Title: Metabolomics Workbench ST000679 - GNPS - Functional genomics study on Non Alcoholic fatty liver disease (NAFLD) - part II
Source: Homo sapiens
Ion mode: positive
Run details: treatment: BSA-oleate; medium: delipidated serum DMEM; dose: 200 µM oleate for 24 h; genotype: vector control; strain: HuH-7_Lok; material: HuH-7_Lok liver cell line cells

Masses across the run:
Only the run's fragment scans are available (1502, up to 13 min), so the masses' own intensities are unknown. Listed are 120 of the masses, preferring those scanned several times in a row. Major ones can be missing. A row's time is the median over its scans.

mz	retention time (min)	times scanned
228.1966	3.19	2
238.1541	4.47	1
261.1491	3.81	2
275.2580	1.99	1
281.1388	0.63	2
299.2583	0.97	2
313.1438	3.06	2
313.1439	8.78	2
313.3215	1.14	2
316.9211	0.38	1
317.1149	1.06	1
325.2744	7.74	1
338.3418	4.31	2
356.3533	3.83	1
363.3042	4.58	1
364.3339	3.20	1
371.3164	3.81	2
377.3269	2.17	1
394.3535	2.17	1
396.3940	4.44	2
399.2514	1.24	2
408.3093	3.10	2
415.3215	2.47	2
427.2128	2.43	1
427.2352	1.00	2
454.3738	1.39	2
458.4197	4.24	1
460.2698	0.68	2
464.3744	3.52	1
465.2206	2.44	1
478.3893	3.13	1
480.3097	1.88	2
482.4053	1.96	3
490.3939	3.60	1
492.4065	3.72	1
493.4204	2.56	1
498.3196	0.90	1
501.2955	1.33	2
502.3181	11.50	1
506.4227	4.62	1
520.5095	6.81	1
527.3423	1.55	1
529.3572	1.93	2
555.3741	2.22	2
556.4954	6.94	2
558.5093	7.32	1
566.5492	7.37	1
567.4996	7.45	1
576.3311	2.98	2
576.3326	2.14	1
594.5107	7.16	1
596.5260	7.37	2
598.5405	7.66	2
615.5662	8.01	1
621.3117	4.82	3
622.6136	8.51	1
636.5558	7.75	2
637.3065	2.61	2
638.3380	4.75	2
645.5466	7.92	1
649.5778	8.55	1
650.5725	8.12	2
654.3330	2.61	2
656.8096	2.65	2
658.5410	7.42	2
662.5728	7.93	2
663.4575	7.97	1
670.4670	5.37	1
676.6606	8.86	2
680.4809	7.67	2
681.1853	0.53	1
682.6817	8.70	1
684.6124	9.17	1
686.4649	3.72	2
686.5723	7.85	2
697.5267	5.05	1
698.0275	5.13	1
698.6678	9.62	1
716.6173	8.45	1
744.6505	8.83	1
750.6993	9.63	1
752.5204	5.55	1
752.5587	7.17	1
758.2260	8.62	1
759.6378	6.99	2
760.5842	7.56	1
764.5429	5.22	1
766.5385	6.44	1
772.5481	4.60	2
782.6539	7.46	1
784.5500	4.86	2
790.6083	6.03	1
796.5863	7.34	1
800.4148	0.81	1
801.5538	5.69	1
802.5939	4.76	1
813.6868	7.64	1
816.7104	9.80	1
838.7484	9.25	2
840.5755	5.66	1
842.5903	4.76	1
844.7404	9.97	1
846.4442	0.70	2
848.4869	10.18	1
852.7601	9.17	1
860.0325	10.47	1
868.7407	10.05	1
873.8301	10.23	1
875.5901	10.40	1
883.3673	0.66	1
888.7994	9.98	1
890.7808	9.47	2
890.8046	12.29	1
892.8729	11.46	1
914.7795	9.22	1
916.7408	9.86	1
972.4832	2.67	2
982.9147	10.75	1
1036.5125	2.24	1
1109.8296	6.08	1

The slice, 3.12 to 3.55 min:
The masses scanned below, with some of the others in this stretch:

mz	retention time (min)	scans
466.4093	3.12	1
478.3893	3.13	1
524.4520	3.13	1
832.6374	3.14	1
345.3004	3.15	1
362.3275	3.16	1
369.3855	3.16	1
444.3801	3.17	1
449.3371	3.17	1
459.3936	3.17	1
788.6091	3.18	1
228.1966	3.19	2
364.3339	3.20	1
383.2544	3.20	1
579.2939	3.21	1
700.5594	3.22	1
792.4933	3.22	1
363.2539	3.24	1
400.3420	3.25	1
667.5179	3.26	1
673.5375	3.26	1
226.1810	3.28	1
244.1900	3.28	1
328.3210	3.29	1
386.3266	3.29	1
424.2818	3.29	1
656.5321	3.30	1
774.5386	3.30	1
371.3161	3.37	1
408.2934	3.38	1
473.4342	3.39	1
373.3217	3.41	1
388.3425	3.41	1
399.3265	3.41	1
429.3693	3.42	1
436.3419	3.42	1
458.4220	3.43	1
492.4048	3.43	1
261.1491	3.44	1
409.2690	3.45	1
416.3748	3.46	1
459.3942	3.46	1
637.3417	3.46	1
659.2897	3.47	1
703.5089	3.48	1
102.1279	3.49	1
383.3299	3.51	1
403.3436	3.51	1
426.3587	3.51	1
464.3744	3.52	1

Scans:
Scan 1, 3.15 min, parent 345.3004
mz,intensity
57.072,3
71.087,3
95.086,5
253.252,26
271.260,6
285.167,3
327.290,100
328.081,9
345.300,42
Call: A weak lead: MG 17:0, C20H40O4, [M+H]+.
Annotated peaks: 95.086 C7H11+ | 253.252 C17H33O+ | 327.290 C20H39O3+ | 345.300 C20H41O4+ precursor

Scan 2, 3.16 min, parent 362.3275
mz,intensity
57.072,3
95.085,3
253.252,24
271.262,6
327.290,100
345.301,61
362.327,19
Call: Comes out with scan 1, and the two masses fit one molecule, C20H40O4, as [M+H]+ there and [M+NH4]+ here. Likely the lipid MG 17:0 (C20H40O4, [M+NH4]+).
Annotated peaks: 253.252 C17H33O+ | 271.262 C17H35O2+ | 327.290 C20H39O3+ | 345.301 C20H41O4+ | 362.327 C20H44NO4+ precursor

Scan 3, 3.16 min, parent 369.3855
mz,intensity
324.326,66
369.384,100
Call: Tentative composition C23H49N2O+.
Possible structures for C23H48N2O [M+H]+ (probability): Stearamidopropyl dimethylamine, CCCCCCCCCCCCCCCCCC(=O)NCCCN(C)C 19% | N-[3-(dimethylamino)propyl]-16-methylheptadecanamide, CC(C)CCCCCCCCCCCCCCC(=O)NCCCN(C)C 12% | N-[1-(dimethylamino)propan-2-yl]octadecanamide, CCCCCCCCCCCCCCCCCC(=O)NC(C)CN(C)C 5% | none of these 64%
Annotated peaks: 324.326 C21H42NO+ | 369.384 C23H49N2O+ precursor

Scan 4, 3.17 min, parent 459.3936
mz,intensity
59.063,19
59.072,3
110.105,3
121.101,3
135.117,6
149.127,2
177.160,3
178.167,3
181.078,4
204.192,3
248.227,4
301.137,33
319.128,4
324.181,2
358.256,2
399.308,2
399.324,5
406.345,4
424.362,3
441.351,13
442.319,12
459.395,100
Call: Low-mass fragments fit 135.117 C10H15+, 121.101 C9H13+.

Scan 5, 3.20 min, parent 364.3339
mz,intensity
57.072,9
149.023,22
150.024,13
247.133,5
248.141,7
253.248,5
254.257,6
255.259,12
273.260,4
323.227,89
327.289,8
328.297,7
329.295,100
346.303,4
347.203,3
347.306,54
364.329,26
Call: Tentative composition C20H44NO4+. What was isolated is the M+2 isotope of that ion.

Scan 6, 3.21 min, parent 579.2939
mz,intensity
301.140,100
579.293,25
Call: Tentative composition C32H44NaO8+.
Annotated peaks: 301.140 C16H22NaO4+ | 579.293 C32H44NaO8+ precursor

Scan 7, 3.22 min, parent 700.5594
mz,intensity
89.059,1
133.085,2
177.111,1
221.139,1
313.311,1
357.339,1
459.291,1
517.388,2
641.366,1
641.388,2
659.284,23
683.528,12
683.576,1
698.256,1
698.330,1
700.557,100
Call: Tentative composition C36H78NO11+.

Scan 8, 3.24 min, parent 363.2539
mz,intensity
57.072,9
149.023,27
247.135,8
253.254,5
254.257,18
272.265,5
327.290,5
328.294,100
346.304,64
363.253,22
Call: Tentative composition C22H35O4+. Some main peaks are unassigned, so the spectrum may be mixed.

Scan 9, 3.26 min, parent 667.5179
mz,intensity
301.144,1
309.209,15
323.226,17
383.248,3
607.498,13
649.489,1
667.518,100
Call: Precursor loses C2H4O2 to 607.498. Candidate ion formulas, none certain: C36H75O8S+ 0.27; C38H72N2O5P+ 0.16.

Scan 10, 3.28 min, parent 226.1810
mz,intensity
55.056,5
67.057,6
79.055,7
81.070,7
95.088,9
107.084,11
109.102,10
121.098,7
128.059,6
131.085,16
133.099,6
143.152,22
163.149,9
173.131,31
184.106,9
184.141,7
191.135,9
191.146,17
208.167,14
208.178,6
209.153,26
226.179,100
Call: Tentative composition C13H24NO2+. This spectrum alone may not be enough to confirm it.

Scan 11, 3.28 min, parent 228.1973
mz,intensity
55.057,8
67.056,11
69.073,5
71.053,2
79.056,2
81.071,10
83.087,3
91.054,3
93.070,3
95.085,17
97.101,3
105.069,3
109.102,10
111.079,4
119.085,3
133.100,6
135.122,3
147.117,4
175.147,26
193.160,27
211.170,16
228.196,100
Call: The ion is C13H26NO2+. Likely class: Fatty Acyls.
Annotated peaks: 81.071 C6H9+ | 91.054 C7H7+ | 93.070 C7H9+ | 95.085 C7H11+ | 97.101 C7H13+ | 105.069 C8H9+ | 109.102 C8H13+ | 119.085 C9H11+ | 147.117 C11H15+ | 175.147 C13H19+ | 193.160 C13H21O+ | 211.170 C13H23O2+ | 228.196 C13H26NO2+ precursor

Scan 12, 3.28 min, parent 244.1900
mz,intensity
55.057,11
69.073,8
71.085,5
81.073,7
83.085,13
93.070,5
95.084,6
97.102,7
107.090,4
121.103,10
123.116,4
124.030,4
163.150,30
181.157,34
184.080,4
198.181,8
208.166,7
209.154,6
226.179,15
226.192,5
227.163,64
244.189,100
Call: Precursor loses NH3 to 227.163, H2O to 226.179. Low-mass fragments fit 97.102 C7H13+, 83.085 C6H11+, 71.085 C5H11+.

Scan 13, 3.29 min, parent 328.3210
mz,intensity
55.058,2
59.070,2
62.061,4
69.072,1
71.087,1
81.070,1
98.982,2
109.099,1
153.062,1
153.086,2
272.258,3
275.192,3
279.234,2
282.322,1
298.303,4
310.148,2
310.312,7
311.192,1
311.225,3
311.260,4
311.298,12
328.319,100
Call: The ion is C20H42NO2+.

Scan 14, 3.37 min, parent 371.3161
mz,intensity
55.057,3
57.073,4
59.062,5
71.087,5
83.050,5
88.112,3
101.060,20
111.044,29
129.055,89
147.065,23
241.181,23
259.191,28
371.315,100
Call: Di(2-ethylhexyl) adipate, C22H42O4, [M+H]+, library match (level 2). SMILES CCCCC(CC)COC(=O)CCCCC(=O)OCC(CC)CCCC. (Fatty Acyls).
Annotated peaks: 101.060 C5H9O2+ | 111.044 C6H7O2+ | 129.055 C6H9O3+ | 147.065 C6H11O4+ | 241.181 C14H25O3+ from *C(=O)CCCCC(=O)OCC(CC)CCCC | 259.191 C14H27O4+ from *OC(=O)CCCCC(=O)OCC(CC)CCCC | 371.315 C22H43O4+ precursor

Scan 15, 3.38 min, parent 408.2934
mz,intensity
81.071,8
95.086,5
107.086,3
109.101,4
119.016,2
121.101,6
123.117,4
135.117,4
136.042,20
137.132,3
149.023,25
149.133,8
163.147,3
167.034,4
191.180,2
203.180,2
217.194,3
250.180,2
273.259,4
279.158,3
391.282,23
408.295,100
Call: C24H42NO2S+; most likely C24H41NO2S as [M+H]+. No structure assigned.
Possible structures for C24H41NO2S [M+H]+ (probability): COC(=O)C(CS)NCC=C(C)CCC=C(C)CCC=C(C)CCC=C(C)C 48% | COC(=O)C(N)CSCC=C(C)CCC=C(C)CCC=C(C)CCC=C(C)C 5% | COC(=O)C(N)CSC(C=C(C)CCC=C(C)C)CC=C(C)CCC=C(C)C 4% | none of these 43%
Annotated peaks: 81.071 C6H9+ | 95.086 C7H11+ | 107.086 C8H11+ | 109.101 C8H13+ | 119.016 C4H7O2S+ | 121.101 C9H13+ | 123.117 C9H15+ | 135.117 C10H15+ | 136.042 C4H10NO2S+ | 137.132 C10H17+ | 149.133 C11H17+ | 163.147 C12H19+ | 191.180 C14H23+ | 203.180 C15H23+ | 217.194 C16H25+ | 250.180 C15H24NO2+ | 408.295 C24H42NO2S+ precursor

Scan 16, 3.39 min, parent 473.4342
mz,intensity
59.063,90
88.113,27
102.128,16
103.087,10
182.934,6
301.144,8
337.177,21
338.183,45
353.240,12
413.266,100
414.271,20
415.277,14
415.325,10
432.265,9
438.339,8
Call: Low-mass fragments fit 103.087 C4H11N2O+, 102.128 C6H16N+.

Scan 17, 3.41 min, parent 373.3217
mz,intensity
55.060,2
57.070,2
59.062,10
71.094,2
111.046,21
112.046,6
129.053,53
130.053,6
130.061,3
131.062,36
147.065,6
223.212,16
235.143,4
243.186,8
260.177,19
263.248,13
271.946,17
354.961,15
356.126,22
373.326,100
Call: Tentative composition C22H43O4+. What was isolated is the M+2 isotope of that ion.

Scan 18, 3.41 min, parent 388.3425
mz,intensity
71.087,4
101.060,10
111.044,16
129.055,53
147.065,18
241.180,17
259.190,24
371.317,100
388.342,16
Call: Comes out with scan 14, and the two masses fit one molecule, C22H42O4, as [M+H]+ there and [M+NH4]+ here. So this ion is probably C22H46NO4+.
Annotated peaks: 101.060 C5H9O2+ | 111.044 C6H7O2+ | 129.055 C6H9O3+ | 147.065 C6H11O4+ | 259.190 C14H27O4+ | 371.317 C22H43O4+ | 388.342 C22H46NO4+ precursor

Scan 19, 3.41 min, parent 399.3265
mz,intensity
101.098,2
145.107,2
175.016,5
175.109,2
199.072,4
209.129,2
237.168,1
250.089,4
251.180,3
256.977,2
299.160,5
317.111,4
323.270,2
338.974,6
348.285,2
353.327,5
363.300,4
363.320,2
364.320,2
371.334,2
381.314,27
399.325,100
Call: The ion is C27H43O2+.

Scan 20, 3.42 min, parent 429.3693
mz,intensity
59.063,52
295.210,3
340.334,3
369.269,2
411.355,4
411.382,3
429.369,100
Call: The ion is C24H49N2O4+. Another ion of the same compound would help confirm this.

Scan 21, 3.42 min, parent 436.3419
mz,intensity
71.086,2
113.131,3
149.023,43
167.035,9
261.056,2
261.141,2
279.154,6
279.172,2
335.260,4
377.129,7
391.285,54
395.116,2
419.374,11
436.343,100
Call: C26H46NO4+; most likely C26H42O4 as [M+NH4]+. No structure assigned. Likely class: Benzene and substituted derivatives.
Annotated peaks: 149.023 C8H5O3+ | 167.035 C8H7O4+ | 391.285 C24H39O4+ | 436.343 C26H46NO4+ precursor

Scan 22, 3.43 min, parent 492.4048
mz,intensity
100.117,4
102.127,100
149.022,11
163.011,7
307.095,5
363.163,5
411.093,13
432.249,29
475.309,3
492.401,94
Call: Tentative composition C30H54NO4+. This spectrum alone may not be enough to confirm it.
Annotated peaks: 149.022 C8H5O3+ | 492.401 C30H54NO4+ precursor

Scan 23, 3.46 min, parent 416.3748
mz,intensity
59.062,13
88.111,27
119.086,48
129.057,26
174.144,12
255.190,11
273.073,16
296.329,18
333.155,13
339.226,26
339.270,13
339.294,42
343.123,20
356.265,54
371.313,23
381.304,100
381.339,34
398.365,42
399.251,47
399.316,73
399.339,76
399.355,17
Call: Precursor loses H2O to 398.365, H2O + NH3 to 381.339. Low-mass fragments fit 119.086 C9H11+.

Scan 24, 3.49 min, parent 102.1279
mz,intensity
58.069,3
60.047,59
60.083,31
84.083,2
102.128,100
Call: Tentative composition C6H16N+.

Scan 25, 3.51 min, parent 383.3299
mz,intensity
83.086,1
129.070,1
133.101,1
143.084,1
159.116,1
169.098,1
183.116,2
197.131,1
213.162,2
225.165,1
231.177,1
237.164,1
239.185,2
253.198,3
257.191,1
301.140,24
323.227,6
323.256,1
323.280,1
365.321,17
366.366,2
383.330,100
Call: Tentative composition C27H43O+. This spectrum alone may not be enough to confirm it.

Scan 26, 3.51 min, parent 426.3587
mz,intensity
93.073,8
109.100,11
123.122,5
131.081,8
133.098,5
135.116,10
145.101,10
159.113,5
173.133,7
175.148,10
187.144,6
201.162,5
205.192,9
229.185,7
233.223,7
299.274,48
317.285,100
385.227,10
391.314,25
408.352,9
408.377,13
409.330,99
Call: Precursor loses NH3 to 409.330. Candidate ion formulas, none certain: C25H48NO4+ 0.93. Assuming C25H48NO4+: peaks explained: 409.330 C25H45O4+, 317.285 C22H37O+, 299.274 C22H35+, 175.148 C13H19+, 173.133 C13H17+, 145.101 C11H13+, 135.116 C10H15+.

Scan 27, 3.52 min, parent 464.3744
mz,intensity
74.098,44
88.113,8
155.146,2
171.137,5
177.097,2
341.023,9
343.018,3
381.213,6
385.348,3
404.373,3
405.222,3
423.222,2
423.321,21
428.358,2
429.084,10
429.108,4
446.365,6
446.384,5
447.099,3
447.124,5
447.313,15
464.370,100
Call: Tentative composition C28H50NO4+.

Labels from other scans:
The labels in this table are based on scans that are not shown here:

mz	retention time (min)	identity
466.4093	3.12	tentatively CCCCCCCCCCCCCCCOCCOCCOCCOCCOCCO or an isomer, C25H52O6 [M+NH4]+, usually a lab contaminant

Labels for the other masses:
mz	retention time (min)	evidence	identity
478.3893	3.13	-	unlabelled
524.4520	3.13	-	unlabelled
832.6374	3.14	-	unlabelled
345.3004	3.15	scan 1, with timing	probably [M+H]+ of the molecule that gives 362.3275 (likely MG 17:0)
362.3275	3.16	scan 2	likely MG 17:0, C20H40O4 [M+NH4]+
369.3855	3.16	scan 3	tentatively C23H49N2O+
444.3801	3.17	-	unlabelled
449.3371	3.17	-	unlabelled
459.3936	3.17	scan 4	unlabelled
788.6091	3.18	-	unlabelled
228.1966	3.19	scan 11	C13H26NO2+
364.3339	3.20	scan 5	perhaps an isotope peak of C20H44NO4+
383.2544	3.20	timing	probably [M+K]+ of the molecule that gives 362.3275 (likely MG 17:0)
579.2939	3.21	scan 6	tentatively C32H44NaO8+
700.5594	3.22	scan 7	tentatively C36H78NO11+
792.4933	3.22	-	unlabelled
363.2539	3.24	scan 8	tentatively C22H35O4+ (the spectrum may be mixed)
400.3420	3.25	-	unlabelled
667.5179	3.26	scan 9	unlabelled
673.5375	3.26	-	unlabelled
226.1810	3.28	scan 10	tentatively C13H24NO2+
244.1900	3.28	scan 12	unlabelled
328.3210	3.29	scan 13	probably C20H42NO2+
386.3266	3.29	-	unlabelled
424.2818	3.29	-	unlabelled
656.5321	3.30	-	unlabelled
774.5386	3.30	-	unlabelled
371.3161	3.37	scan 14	putatively Di(2-ethylhexyl) adipate, C22H42O4 [M+H]+, usually a lab contaminant
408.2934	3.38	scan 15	probably C24H41NO2S [M+H]+
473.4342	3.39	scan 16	unlabelled
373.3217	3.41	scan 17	perhaps an isotope peak of C22H43O4+
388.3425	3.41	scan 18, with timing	probably [M+NH4]+ of the molecule that gives 371.3161 (putatively Di(2-ethylhexyl) adipate), usually a lab contaminant
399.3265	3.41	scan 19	probably C27H43O2+
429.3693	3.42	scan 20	probably C24H49N2O4+
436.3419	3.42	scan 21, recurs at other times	probably C26H42O4 [M+NH4]+ (perhaps background, or a peak's tail)
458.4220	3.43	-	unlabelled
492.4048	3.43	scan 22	tentatively C30H54NO4+
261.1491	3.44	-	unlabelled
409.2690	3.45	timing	probably [M+K]+ of the molecule that gives 371.3161 (putatively Di(2-ethylhexyl) adipate), usually a lab contaminant
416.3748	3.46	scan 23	unlabelled
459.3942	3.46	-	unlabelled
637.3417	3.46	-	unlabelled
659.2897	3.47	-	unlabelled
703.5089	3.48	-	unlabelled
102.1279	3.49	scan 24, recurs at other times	tentatively C6H16N+ (perhaps background, or a peak's tail)
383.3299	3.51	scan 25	tentatively C27H43O+
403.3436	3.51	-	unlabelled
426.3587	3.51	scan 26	unlabelled
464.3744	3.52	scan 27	tentatively C28H50NO4+

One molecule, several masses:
- At 3.16 min, 3 masses probably come from one molecule, likely MG 17:0 (C20H40O4): 362.3275 [M+NH4]+, 345.3004 [M+H]+ and 383.2544 [M+K]+.
- At 3.37 min, 3 masses probably come from one molecule, putatively Di(2-ethylhexyl) adipate (C22H42O4), usually a lab contaminant: 371.3161 [M+H]+, 388.3425 [M+NH4]+ and 409.2690 [M+K]+.